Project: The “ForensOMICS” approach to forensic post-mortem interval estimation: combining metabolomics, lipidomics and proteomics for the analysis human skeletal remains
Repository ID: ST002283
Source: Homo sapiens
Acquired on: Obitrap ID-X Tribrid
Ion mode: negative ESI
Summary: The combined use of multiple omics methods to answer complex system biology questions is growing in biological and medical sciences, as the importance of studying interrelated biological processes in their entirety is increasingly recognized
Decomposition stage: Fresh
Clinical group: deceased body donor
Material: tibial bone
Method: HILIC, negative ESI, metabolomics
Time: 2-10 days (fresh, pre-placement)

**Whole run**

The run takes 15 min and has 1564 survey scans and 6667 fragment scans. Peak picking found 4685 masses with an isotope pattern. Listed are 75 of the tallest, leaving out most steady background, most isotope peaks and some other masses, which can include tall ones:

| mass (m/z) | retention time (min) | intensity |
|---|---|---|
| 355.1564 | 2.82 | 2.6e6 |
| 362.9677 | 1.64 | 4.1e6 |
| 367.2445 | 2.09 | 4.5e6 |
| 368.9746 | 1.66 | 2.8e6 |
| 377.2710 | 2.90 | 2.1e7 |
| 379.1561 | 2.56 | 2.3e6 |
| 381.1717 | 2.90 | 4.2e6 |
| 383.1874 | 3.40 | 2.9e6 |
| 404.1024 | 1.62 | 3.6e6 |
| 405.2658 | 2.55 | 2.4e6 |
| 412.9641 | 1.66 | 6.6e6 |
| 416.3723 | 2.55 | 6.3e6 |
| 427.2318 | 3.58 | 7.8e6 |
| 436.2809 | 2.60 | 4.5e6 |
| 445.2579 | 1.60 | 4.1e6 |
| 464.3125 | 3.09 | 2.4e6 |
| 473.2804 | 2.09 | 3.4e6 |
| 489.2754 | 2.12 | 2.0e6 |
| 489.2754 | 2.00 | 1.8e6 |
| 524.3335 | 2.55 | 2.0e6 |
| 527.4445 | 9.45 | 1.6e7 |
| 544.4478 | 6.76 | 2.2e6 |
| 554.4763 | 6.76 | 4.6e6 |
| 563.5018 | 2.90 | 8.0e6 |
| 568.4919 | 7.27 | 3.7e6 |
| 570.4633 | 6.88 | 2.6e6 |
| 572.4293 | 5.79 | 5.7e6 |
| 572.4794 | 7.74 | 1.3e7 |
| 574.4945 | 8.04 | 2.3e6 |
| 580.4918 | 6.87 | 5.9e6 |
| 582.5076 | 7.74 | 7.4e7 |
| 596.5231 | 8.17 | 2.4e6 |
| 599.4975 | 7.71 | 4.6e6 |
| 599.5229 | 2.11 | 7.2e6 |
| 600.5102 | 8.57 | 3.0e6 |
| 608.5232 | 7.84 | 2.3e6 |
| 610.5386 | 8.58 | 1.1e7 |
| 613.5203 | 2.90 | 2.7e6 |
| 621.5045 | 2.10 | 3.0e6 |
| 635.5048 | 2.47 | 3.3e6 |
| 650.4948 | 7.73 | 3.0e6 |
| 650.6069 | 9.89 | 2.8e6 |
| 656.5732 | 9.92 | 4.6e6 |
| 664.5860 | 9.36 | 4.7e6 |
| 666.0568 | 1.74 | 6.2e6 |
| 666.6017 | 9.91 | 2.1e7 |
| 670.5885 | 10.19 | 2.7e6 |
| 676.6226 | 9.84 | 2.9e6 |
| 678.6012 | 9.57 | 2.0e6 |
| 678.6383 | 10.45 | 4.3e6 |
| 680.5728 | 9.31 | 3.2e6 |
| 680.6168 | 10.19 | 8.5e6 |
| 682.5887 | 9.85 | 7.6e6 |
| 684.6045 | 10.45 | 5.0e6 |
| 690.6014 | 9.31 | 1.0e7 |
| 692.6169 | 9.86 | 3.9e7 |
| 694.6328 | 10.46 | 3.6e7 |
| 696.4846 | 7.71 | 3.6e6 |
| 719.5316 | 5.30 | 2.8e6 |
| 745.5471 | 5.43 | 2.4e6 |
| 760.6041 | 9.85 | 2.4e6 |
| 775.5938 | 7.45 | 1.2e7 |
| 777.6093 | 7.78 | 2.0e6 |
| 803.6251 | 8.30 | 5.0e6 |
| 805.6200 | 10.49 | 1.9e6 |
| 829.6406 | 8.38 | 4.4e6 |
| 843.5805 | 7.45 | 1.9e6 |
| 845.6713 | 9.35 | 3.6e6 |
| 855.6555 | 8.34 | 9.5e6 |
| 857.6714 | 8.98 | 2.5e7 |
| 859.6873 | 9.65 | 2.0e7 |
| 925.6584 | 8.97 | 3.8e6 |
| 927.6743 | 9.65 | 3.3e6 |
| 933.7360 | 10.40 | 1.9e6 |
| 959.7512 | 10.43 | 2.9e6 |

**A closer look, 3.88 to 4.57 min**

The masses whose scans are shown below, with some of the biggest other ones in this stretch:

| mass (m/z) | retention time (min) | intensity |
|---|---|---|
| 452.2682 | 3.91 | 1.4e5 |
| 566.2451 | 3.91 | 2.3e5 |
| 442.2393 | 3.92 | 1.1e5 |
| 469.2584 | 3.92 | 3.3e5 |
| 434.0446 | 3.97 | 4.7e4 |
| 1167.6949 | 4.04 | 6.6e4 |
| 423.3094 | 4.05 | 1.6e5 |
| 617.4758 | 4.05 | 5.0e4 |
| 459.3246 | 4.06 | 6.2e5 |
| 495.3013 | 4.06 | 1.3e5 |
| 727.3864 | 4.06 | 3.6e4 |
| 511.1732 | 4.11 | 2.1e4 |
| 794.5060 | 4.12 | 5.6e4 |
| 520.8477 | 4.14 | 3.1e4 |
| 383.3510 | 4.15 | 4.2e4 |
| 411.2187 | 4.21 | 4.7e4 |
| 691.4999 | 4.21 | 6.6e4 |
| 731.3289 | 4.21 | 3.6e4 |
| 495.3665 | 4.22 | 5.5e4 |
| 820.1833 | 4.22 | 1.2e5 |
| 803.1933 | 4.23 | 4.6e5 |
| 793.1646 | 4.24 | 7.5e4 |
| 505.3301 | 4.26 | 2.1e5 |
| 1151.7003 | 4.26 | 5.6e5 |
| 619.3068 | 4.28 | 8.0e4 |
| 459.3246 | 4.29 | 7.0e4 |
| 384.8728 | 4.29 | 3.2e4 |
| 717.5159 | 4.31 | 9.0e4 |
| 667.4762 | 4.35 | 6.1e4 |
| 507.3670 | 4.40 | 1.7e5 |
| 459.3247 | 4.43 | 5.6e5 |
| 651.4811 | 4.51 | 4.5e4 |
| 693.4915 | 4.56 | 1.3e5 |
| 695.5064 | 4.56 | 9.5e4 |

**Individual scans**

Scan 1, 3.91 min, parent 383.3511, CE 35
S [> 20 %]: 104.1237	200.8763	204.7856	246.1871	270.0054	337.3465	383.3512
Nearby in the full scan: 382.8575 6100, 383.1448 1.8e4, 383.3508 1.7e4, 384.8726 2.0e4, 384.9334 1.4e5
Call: Tentative composition C24H47O3-. The spectrum may be mixed.

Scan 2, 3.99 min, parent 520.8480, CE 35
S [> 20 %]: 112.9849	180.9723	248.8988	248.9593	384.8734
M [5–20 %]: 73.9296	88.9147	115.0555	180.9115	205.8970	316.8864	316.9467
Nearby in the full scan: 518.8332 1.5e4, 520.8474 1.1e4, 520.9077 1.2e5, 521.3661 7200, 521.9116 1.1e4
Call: Likely inorganic or metal-containing ion. Confidence 0.80. The spectrum may be mixed.

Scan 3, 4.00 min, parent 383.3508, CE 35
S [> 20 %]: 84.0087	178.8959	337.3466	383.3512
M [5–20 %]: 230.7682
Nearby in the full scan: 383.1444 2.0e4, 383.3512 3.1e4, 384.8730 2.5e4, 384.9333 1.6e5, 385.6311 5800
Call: Tentative composition C24H47O3-.

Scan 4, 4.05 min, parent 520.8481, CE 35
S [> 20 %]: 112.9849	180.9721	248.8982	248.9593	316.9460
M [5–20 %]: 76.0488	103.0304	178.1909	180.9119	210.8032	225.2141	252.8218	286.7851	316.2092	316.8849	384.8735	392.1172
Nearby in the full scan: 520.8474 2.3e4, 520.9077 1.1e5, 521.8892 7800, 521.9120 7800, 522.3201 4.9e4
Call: Likely inorganic or metal-containing ion. Confidence 0.80. The spectrum may be mixed.

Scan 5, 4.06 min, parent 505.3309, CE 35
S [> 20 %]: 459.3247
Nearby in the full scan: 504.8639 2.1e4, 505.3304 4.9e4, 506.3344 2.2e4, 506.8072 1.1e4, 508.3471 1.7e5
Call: Tentative composition C33H45O4-. Confidence 0.72.
Peaks: 459.3247: C32H43O2- (CH2O2 lost)

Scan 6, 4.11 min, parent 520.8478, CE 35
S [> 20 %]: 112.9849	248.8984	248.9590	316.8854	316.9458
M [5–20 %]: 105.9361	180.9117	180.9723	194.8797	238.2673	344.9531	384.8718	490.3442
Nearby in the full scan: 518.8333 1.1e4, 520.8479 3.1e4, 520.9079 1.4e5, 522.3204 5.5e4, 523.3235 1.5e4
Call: Likely inorganic or metal-containing ion. Confidence 0.80. The spectrum may be mixed.

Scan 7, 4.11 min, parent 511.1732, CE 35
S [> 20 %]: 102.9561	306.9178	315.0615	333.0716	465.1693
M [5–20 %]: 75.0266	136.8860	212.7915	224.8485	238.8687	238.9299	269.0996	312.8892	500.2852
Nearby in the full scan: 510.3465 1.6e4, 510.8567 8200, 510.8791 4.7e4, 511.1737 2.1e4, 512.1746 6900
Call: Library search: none. Formula candidates: C27H31N2O4S2-, score 0.32. Neutral losses: CH2O2 to 465.1693. The spectrum may be mixed.

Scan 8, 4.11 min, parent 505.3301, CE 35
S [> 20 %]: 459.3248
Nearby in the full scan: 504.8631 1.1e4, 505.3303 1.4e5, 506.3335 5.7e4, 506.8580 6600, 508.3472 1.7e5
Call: Tentative composition C33H45O4-. This scan alone may not settle the call. Confidence 0.89.
Peaks: 459.3248: C32H43O2- (CH2O2 lost)

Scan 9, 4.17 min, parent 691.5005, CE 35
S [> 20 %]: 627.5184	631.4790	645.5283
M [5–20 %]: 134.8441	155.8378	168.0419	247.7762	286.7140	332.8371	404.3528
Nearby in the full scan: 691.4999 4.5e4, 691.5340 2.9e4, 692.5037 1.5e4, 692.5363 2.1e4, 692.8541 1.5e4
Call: sphingomyelin; SM 30:1;O2; C35H71N2O6P; [M+HCOO]-.
Peaks: 168.0419: C4H11NO4P-; 404.3528: C26H46NO2-; 631.4790: C34H68N2O6P- (C2H4O2 lost)

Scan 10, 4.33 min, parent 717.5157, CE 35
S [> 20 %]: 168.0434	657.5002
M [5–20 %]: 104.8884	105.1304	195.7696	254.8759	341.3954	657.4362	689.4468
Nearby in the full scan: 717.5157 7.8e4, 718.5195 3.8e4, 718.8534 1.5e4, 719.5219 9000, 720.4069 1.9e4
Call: [M+HCOO]- of SM 32:2;O2, C37H73N2O6P (rule-based lipid annotation).

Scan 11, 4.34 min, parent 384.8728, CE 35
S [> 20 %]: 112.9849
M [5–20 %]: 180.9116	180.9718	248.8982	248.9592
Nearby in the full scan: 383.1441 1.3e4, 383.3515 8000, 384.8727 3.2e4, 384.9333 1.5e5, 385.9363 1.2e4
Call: Likely inorganic or metal-containing ion. Confidence 0.80. The spectrum may be mixed.

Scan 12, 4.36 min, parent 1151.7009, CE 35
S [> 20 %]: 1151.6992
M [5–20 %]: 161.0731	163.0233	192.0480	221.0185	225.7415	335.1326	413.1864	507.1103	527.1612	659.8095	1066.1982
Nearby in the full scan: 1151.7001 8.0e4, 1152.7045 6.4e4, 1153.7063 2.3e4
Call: Tentative composition C57H103N2O21-. This scan alone may not settle the call.

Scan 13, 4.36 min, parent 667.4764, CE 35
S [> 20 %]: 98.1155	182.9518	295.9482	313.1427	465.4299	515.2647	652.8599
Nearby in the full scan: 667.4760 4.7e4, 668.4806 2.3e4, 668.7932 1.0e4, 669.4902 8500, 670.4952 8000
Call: Tentative composition C38H67O9-. This ion alone may not settle the call. Much of the strong signal is not assigned to this ion.

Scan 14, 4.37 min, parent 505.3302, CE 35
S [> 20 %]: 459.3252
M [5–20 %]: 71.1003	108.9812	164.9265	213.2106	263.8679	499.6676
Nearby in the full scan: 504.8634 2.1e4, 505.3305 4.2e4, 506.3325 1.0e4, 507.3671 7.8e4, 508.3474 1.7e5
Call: Ion formula C33H45O4-; adduct and structure open. This scan alone may not settle the call. Confidence 0.90.
Peaks: 459.3252: C32H43O2- (CH2O2 lost)

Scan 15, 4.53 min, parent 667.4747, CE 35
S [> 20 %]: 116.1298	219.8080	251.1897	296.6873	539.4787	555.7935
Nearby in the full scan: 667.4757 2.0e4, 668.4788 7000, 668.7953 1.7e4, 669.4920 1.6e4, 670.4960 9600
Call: Tentative composition C38H67O9-. This ion alone may not settle the call. Much of the strong signal is not assigned to this ion.

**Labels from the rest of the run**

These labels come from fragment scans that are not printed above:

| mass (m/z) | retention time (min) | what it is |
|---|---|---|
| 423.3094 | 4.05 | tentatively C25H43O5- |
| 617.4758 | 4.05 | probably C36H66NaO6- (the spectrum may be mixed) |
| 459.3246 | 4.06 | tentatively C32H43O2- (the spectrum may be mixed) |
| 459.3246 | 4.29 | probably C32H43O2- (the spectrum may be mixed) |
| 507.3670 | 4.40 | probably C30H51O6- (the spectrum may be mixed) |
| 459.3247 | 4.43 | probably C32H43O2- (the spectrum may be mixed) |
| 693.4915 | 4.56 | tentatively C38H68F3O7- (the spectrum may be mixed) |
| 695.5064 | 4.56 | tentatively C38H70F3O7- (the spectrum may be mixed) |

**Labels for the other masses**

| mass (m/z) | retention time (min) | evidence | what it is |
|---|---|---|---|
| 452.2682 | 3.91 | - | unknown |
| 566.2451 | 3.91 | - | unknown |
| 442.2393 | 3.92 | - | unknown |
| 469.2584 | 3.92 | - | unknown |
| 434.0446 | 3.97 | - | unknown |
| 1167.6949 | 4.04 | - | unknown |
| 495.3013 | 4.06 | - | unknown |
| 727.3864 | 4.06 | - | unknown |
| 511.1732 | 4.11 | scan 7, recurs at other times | unknown (perhaps background, or a peak's tail) |
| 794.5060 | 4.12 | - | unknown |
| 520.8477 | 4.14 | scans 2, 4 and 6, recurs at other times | probably an inorganic or metal-containing ion (perhaps background, or a peak's tail) |
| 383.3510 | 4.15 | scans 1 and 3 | tentatively C24H47O3- (the spectrum may be mixed) |
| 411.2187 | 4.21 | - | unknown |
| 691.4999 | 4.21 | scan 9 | SM 30:1;O2, C35H71N2O6P [M+HCOO]- |
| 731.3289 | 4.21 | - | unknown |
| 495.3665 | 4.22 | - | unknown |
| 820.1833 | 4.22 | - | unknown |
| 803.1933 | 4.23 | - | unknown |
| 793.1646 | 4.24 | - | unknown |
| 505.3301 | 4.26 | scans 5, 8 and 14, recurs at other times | tentatively C33H45O4- (perhaps background, or a peak's tail) |
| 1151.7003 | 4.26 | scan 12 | tentatively C57H103N2O21- |
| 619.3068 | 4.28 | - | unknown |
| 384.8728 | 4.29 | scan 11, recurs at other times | probably an inorganic or metal-containing ion (perhaps background, or a peak's tail) |
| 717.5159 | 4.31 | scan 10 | SM 32:2;O2, C37H73N2O6P [M+HCOO]- |
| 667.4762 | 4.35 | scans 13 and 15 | tentatively C38H67O9- (the spectrum may be mixed) |
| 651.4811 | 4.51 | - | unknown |